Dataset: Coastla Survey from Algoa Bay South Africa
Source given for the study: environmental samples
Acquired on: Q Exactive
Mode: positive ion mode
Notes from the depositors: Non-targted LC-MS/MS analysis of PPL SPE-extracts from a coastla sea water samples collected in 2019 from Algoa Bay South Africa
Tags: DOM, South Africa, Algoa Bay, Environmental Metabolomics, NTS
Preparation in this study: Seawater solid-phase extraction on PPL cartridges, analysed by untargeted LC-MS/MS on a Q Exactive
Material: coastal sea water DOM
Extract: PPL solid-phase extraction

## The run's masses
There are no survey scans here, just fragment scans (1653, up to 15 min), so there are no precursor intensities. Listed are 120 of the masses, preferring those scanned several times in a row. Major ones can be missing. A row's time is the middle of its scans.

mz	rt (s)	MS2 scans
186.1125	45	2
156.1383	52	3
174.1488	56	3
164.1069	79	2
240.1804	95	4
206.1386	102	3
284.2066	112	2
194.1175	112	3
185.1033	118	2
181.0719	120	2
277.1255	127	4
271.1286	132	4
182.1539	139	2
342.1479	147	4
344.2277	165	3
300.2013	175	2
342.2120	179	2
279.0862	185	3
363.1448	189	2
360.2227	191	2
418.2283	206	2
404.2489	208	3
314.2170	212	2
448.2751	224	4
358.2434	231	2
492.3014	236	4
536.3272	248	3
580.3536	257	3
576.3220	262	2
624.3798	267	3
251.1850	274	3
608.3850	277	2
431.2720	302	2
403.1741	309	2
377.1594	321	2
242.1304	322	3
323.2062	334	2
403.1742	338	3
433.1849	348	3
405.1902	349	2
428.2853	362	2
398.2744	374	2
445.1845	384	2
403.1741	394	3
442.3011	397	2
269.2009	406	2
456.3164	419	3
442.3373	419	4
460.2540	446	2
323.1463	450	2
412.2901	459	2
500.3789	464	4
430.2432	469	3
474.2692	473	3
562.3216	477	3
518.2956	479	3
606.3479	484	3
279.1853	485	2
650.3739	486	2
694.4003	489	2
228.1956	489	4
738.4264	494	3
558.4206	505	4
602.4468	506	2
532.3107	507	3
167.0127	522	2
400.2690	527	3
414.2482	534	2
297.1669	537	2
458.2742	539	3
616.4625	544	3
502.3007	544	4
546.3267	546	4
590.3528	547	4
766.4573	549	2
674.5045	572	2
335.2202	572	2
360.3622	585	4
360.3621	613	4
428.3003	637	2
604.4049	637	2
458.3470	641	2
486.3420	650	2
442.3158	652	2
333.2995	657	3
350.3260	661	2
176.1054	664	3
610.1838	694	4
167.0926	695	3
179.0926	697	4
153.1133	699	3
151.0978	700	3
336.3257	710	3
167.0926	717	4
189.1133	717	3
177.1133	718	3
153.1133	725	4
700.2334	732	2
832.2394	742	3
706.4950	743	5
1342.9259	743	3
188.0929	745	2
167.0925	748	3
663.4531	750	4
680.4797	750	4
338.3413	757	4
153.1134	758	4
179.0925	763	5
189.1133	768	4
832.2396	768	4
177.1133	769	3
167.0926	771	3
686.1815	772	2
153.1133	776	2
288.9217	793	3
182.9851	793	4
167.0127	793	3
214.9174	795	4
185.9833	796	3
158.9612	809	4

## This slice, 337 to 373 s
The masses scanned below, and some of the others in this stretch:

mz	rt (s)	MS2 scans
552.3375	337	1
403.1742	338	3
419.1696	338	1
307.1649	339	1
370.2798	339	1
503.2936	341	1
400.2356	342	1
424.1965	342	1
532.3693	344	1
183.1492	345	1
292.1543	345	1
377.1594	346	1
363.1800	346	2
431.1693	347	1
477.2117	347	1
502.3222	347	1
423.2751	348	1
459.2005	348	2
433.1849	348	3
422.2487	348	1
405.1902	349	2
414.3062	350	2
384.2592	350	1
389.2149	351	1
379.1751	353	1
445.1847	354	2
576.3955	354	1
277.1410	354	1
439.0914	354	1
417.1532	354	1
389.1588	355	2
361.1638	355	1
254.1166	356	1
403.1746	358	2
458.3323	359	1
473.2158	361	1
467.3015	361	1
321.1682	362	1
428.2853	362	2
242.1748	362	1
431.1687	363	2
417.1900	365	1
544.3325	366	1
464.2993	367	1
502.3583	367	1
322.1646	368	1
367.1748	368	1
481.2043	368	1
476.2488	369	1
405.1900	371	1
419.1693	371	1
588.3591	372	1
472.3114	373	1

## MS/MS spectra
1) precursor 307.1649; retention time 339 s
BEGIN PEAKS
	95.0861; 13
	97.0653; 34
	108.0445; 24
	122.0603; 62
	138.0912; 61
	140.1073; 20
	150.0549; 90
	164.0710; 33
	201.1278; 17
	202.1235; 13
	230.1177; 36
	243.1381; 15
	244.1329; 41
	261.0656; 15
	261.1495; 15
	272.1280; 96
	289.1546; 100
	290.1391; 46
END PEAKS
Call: Fragments: 289.1546 C16H21N2O3+, 272.1280 C16H18NO3+, 150.0549 C8H8NO2+, 122.0603 C7H8NO+. The ion is C16H23N2O4+. Confidence 0.98.

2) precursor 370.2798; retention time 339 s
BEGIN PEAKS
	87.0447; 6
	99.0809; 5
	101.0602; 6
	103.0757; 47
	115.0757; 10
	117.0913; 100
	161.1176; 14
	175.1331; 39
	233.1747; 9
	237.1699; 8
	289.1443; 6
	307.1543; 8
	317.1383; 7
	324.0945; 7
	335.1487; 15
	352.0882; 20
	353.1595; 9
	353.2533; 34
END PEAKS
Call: Assigned product ions: 175.1331 C9H19O3+, 117.0913 C6H13O2+, 103.0757 C5H11O2+. Likely formula C17H36O7 ([M+NH4]+, ion C17H40NO7+). Confidence 0.95.

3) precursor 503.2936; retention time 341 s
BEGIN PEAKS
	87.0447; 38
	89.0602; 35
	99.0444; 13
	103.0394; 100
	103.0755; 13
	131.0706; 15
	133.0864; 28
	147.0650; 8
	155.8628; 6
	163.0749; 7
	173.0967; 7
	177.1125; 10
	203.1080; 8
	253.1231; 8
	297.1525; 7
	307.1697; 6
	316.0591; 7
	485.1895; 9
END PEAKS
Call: By mass alone: 133.0864 C6H13O3+, 131.0706 C6H11O3+, 103.0394 C4H7O3+, 89.0602 C4H9O2+, 87.0447 C4H7O2+. Often a marker: 133.0864 (polyethylene glycol unit), 89.0602 (polyethylene glycol unit); isomers are possible.

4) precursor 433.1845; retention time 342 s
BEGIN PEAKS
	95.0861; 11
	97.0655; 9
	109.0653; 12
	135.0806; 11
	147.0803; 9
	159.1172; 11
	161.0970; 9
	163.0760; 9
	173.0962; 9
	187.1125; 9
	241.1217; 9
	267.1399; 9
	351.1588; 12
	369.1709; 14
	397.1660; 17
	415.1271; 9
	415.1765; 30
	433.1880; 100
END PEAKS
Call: Assigned ions: 415.1765 C23H27O7+, 397.1660 C23H25O6+, 369.1709 C22H25O5+. Tentative composition C23H29O8+. Confidence 0.58.

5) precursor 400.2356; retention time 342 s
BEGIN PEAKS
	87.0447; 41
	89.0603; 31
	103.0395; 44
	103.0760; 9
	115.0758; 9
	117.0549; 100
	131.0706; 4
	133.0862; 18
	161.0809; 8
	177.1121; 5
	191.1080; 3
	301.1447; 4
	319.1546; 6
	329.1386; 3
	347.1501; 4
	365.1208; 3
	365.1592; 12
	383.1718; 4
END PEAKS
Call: By mass alone: 133.0862 C6H13O3+, 117.0549 C5H9O3+, 103.0395 C4H7O3+, 89.0603 C4H9O2+, 87.0447 C4H7O2+. Often a marker: 133.0862 (polyethylene glycol unit), 89.0603 (polyethylene glycol unit); isomers are possible. Ranked ion formulas (unconfirmed): C17H38NO7S+ 0.12.

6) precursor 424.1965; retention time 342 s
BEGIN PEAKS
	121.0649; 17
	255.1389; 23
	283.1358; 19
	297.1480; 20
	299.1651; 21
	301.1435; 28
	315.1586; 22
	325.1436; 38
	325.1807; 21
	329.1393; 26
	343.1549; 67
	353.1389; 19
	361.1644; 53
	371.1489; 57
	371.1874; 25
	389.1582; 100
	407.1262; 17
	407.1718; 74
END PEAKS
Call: Precursor loses NH3 to 407.1718. Fragment formulas: 407.1718 C21H27O8+, 371.1489 C21H23O6+, 343.1549 C20H23O5+. Likely formula C21H26O8 ([M+NH4]+, ion C21H30NO8+). Confidence 0.89.

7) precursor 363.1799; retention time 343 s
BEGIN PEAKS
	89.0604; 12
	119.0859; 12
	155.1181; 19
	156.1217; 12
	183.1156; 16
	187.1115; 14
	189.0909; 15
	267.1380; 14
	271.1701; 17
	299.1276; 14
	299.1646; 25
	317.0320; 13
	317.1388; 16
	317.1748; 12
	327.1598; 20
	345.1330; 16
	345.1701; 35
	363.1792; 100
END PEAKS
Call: Assigned ions: 345.1701 C20H25O5+, 327.1598 C20H23O4+, 317.1388 C18H21O5+, 299.1646 C19H23O3+, 271.1701 C18H23O2+, 189.0909 C12H13O2+. Likely formula C20H26O6 ([M+H]+, ion C20H27O6+). Confidence 0.92.

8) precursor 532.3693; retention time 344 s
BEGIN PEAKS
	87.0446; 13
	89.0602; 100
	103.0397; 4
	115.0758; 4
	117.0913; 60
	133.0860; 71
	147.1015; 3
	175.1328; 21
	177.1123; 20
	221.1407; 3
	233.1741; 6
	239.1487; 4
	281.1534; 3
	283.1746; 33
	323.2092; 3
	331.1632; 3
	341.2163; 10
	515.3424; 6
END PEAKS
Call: Assigned ions: 175.1328 C9H19O3+, 133.0860 C6H13O3+, 117.0913 C6H13O2+, 89.0602 C4H9O2+. Likely formula C24H50O11 ([M+NH4]+, ion C24H54NO11+). Confidence 0.92. Class: Organooxygen compounds.
Ranked candidates for C24H50O11 [M+NH4]+:
CC(CO)OCC(C)OCC(C)OCC(C)OCCOCCOCCOCCOCCOCCO (in silico), p=0.08
CCCCOCCOCCOCCOCCOCCOCCOCCOCCOCCOCCO, p=0.08
CCC(C)OCCOCCOCCOCCOCCOCCOCCOCCOCCOCCO, p=0.04
something else, p=0.80

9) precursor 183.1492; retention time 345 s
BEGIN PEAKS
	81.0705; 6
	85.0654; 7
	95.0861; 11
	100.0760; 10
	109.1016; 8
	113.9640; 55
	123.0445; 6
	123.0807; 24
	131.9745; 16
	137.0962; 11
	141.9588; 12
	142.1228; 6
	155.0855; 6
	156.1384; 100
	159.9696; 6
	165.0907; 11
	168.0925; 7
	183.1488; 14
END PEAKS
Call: Precursor loses HCN to 156.1384. Assigned ions: 156.1384 C9H18NO+, 137.0962 C9H13O+, 123.0807 C8H11O+, 95.0861 C7H11+. Tentative composition C10H19N2O+. Confidence 0.60.

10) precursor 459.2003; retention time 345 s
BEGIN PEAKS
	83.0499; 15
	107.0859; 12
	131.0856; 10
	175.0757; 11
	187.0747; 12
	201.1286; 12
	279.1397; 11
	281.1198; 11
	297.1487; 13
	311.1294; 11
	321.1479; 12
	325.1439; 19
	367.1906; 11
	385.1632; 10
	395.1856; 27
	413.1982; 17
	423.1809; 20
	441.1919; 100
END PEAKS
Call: Precursor loses H2O to 441.1919, 2 H2O to 423.1809, CH2O2 + H2O to 395.1856, C6H10O5 to 297.1487. Assigned product ions: 441.1919 C25H29O7+, 423.1809 C25H27O6+, 395.1856 C24H27O5+, 325.1439 C20H21O4+, 297.1487 C19H21O3+, 83.0499 C5H7O+. Tentative composition C25H31O8+. Confidence 0.84.

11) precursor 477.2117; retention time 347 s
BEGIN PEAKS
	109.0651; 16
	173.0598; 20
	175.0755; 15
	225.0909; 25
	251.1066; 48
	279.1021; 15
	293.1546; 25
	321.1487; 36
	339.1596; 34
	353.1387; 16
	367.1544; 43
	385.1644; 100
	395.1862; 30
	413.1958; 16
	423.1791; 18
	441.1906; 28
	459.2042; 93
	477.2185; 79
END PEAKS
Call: Precursor loses CH2O2 + H2O to 413.1958. By mass alone: 109.0651 C7H9O+. Ranked ion formulas (unconfirmed): C26H29N4O5+ 0.12.

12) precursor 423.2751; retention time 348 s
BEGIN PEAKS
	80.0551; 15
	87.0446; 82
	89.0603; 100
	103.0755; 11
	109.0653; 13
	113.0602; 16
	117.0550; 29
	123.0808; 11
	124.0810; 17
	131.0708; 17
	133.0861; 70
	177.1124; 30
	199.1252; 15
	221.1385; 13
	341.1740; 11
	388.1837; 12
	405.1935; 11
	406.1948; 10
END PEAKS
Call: By mass alone: 133.0861 C6H13O3+, 131.0708 C6H11O3+, 117.0550 C5H9O3+, 89.0603 C4H9O2+, 87.0446 C4H7O2+. Often a marker: 133.0861 (polyethylene glycol unit), 89.0603 (polyethylene glycol unit); isomers are possible. Ranked ion formulas (unconfirmed): C24H39O6+ 0.30.

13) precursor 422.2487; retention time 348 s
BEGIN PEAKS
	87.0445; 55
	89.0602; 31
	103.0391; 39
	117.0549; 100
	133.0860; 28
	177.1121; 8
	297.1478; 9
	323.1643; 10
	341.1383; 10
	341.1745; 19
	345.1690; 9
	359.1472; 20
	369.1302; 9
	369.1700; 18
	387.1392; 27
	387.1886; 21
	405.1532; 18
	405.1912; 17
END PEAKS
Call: By mass alone: 133.0860 C6H13O3+, 117.0549 C5H9O3+, 103.0391 C4H7O3+, 89.0602 C4H9O2+, 87.0445 C4H7O2+. Often a marker: 133.0860 (polyethylene glycol unit), 89.0602 (polyethylene glycol unit); isomers are possible.

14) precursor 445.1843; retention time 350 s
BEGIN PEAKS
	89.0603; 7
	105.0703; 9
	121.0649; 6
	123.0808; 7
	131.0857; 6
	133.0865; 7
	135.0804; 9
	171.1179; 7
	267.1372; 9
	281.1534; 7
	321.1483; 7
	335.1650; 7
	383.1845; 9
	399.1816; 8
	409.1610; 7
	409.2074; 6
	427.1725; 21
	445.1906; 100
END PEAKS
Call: By mass alone: 135.0804 C9H11O+, 133.0865 C6H13O3+, 123.0808 C8H11O+, 105.0703 C8H9+, 89.0603 C4H9O2+. Often a marker: 133.0865 (polyethylene glycol unit), 89.0603 (polyethylene glycol unit); isomers are possible.

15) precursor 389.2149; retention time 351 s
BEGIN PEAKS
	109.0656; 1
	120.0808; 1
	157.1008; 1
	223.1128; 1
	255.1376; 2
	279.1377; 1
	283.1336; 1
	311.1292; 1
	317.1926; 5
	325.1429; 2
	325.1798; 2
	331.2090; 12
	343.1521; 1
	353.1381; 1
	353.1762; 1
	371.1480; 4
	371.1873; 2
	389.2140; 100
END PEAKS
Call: By mass alone: 120.0808 C8H10N+.

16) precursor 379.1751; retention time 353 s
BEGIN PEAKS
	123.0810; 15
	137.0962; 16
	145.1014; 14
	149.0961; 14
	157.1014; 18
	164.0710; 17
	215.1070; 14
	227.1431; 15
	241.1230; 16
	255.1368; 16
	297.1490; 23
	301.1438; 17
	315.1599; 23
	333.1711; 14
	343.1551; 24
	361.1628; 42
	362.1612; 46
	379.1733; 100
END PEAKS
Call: Precursor loses 2 H2O to 343.1551, CH2O2 to 333.1711, CH2O2 + H2O to 315.1599. By mass alone: 157.1014 C12H13+, 149.0961 C10H13O+, 145.1014 C11H13+, 137.0962 C9H13O+, 123.0810 C8H11O+.

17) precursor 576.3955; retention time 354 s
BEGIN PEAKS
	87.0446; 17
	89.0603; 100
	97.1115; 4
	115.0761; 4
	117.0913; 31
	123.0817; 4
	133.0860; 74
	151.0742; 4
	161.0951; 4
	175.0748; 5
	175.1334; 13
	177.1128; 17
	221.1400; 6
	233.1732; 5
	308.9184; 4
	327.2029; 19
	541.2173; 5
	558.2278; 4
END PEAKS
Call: Likely formula C26H54O12 ([M+NH4]+, ion C26H58NO12+). A better scan would help confirm this. Confidence 0.90.
Ranked candidates for C26H54O12 [M+NH4]+:
COCCOCCOCCOCCOCCOCCOCCOCCOCCOCCOCCOC(C)C, p=0.13
CCCCOCCOCCOCCOCCOCCOCCOCCOCCOCCOCCOCCO, p=0.07
something else, p=0.80

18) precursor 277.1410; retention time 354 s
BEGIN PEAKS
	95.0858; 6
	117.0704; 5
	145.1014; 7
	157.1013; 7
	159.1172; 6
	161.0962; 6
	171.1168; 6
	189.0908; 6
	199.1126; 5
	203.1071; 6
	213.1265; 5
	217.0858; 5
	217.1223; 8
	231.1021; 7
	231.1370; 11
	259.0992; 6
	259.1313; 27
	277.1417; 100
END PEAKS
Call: Precursor loses H2O to 259.1313, CH2O2 to 231.1370, CH2O2 + H2O to 213.1265. By mass alone: 95.0858 C7H11+.

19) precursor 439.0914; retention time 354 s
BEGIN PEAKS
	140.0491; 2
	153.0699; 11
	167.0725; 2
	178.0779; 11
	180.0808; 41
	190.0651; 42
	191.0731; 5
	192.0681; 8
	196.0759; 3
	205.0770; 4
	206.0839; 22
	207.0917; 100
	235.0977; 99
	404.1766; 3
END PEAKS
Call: Ranked ion formulas (unconfirmed): C17H19N4O8S+ 0.53. The first would be C17H18N4O8S as [M+H]+.

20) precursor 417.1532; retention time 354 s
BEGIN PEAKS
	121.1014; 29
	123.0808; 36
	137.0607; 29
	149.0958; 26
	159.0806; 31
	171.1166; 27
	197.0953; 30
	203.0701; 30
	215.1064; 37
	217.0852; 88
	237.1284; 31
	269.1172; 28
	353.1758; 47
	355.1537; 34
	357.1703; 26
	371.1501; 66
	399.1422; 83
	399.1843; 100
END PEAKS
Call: By mass alone: 123.0808 C8H11O+, 121.1014 C9H13+.

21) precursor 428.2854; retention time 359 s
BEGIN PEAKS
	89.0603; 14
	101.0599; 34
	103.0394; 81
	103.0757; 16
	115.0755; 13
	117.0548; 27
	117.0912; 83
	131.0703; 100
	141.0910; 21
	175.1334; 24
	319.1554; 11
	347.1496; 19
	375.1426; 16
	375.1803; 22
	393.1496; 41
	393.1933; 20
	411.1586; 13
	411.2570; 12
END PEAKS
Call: Likely formula C19H38O9 ([M+NH4]+, ion C19H42NO9+). A better scan would help confirm this. Confidence 0.89.

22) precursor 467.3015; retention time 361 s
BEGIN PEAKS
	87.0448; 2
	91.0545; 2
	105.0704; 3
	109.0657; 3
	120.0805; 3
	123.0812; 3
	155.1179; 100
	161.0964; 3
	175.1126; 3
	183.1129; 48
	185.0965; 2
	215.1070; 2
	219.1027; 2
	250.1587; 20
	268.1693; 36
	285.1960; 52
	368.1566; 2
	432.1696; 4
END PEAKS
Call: Fragments: 285.1960 C18H25N2O+, 268.1693 C18H22NO+, 183.1129 C9H15N2O2+, 155.1179 C8H15N2O+. [M+H]+ of C27H38N4O3; best candidate, uncertain: CC(C)C(C(=O)NC(Cc1ccccc1)CC(O)C(N)Cc1ccccc1)N1CCCNC1=O. Confidence 0.55. Class: Carboxylic acids and derivatives.
Ranked candidates for C27H38N4O3 [M+H]+:
CC(C)C(C(=O)NC(Cc1ccccc1)CC(O)C(N)Cc1ccccc1)N1CCCNC1=O, p=0.55
something else, p=0.45

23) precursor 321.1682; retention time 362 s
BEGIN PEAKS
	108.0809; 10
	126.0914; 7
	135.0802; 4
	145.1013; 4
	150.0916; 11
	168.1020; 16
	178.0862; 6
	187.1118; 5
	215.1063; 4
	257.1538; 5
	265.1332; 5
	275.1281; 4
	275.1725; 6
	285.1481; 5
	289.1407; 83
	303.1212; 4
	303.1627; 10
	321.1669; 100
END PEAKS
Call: By mass alone: 150.0916 C9H12NO+, 126.0914 C7H12NO+, 108.0809 C7H10N+.

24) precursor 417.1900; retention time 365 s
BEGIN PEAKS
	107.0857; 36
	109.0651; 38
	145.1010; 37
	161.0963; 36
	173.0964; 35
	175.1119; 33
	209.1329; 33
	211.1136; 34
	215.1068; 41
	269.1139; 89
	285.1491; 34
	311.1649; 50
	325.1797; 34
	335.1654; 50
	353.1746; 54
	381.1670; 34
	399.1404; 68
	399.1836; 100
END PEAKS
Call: Precursor loses CH2O2 + H2O to 353.1746, C5H8O4 to 285.1491. Fragment formulas: 353.1746 C22H25O4+, 335.1654 C22H23O3+, 311.1649 C20H23O3+. Tentative composition C23H29O7+. Confidence 0.84.

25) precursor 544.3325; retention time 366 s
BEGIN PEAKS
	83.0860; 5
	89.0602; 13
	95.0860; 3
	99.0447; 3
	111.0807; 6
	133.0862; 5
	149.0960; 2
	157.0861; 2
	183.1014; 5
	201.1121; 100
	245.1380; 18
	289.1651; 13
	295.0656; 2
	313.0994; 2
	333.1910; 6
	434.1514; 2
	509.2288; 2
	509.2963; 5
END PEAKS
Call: Peaks explained: 289.1651 C14H25O6+, 245.1380 C12H21O5+, 201.1121 C10H17O4+. [M+NH4]+ of C24H46O12; best candidate, uncertain: O=C(CCCCCCC(=O)OCCOCCOCCOCCO)OCCOCCOCCOCCO. Confidence 0.61.
Ranked candidates for C24H46O12 [M+NH4]+:
O=C(CCCCCCC(=O)OCCOCCOCCOCCO)OCCOCCOCCOCCO, p=0.61
something else, p=0.39

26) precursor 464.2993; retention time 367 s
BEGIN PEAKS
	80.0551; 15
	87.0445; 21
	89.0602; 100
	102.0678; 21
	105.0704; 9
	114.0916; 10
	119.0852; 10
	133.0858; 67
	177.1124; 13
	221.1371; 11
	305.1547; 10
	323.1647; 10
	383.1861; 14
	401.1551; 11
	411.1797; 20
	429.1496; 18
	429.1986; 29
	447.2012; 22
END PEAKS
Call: By mass alone: 133.0858 C6H13O3+, 114.0916 C6H12NO+, 105.0704 C8H9+, 89.0602 C4H9O2+, 87.0445 C4H7O2+. Often a marker: 133.0858 (polyethylene glycol unit), 89.0602 (polyethylene glycol unit); isomers are possible. Ranked ion formulas (unconfirmed): C26H42NO6+ 0.14.

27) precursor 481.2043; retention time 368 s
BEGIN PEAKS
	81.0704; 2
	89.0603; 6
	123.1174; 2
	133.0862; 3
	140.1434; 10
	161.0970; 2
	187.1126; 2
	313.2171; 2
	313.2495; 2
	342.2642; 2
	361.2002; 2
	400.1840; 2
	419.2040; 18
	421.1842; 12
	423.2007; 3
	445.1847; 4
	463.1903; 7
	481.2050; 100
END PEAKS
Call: Precursor loses 2 H2O to 445.1847, C2H4O2 to 421.1842. By mass alone: 140.1434 C9H18N+, 133.0862 C6H13O3+, 123.1174 C9H15+, 89.0603 C4H9O2+, 81.0704 C6H9+. Often a marker: 133.0862 (polyethylene glycol unit), 89.0603 (polyethylene glycol unit); isomers are possible.

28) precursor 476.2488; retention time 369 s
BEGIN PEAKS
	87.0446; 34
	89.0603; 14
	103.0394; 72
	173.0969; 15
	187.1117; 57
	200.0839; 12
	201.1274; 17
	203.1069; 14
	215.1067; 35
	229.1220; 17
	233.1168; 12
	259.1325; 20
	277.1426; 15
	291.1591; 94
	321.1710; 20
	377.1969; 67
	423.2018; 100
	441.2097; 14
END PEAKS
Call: By mass alone: 103.0394 C4H7O3+, 89.0603 C4H9O2+, 87.0446 C4H7O2+.

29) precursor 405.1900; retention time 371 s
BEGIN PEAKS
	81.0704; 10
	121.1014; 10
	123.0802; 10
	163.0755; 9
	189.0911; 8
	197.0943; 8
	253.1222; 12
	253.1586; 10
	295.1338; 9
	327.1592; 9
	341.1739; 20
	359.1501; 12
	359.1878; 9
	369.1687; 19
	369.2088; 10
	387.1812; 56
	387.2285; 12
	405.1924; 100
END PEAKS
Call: Precursor loses H2O to 387.1812, C2H6O to 359.1501, CH2O2 + H2O to 341.1739. Peaks explained: 387.1812 C22H27O6+, 359.1501 C20H23O6+, 253.1222 C17H17O2+, 81.0704 C6H9+. Likely formula C22H28O7 ([M+H]+, ion C22H29O7+). Confidence 0.72.

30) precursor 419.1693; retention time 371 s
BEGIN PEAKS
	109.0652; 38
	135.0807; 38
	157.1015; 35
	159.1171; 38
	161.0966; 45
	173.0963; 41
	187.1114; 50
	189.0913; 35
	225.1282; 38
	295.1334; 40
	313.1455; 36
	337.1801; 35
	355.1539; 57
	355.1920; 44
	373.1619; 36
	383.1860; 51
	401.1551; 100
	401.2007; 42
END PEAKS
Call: Precursor loses CH2O2 + H2O to 355.1539. By mass alone: 159.1171 C12H15+, 157.1015 C12H13+, 135.0807 C9H11O+, 109.0652 C7H9O+.

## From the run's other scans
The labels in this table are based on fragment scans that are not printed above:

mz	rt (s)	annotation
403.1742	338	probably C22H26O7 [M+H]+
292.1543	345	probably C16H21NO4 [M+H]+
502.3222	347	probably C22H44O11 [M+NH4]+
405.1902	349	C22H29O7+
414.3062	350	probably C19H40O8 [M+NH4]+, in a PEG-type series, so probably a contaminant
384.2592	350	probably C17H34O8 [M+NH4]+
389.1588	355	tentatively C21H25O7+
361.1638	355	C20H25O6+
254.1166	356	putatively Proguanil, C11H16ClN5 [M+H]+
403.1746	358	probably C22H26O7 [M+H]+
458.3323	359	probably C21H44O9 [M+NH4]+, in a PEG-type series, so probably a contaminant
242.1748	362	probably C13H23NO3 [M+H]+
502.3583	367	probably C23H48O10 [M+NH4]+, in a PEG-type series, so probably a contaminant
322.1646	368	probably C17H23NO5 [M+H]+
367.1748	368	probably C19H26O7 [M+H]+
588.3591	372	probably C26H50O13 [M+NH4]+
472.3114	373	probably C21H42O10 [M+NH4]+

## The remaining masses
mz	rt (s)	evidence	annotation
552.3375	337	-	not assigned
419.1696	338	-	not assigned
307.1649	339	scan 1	C16H23N2O4+
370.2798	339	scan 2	probably C17H36O7 [M+NH4]+, in a PEG-type series, so probably a contaminant
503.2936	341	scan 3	not assigned
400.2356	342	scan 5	not assigned
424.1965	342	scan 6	probably C21H26O8 [M+NH4]+
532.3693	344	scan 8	probably C24H50O11 [M+NH4]+, in a PEG-type series, so probably a contaminant
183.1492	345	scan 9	tentatively C10H19N2O+
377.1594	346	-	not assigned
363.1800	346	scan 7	probably C20H26O6 [M+H]+
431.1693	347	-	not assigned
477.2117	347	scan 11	not assigned
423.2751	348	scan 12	not assigned
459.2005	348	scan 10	tentatively C25H31O8+
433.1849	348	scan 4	tentatively C23H29O8+
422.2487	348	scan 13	not assigned
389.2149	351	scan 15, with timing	probably [M+Na]+ of the molecule that gives 384.2592 (C17H34O8)
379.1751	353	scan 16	not assigned
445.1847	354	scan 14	not assigned
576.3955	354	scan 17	probably C26H54O12 [M+NH4]+, in a PEG-type series, so probably a contaminant
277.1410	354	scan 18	not assigned
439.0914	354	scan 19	not assigned
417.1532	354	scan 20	not assigned
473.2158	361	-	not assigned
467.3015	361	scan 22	tentatively CC(C)C(C(=O)NC(Cc1ccccc1)CC(O)C(N)Cc1ccccc1)N1CCCNC1=O, C27H38N4O3 [M+H]+
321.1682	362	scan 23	not assigned
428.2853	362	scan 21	probably C19H38O9 [M+NH4]+
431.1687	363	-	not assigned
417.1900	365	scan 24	tentatively C23H29O7+
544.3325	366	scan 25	tentatively O=C(CCCCCCC(=O)OCCOCCOCCOCCO)OCCOCCOCCOCCO, C24H46O12 [M+NH4]+, usually a lab contaminant
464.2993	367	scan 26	not assigned
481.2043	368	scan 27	not assigned
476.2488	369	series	probably an ethoxylated polymer, one of a series 44.026 Da apart in neutral mass
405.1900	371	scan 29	probably C22H28O7 [M+H]+
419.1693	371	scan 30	not assigned

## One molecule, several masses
- At 350 s, 2 masses probably come from one molecule, C17H34O8: 384.2592 [M+NH4]+ and 389.2149 [M+Na]+.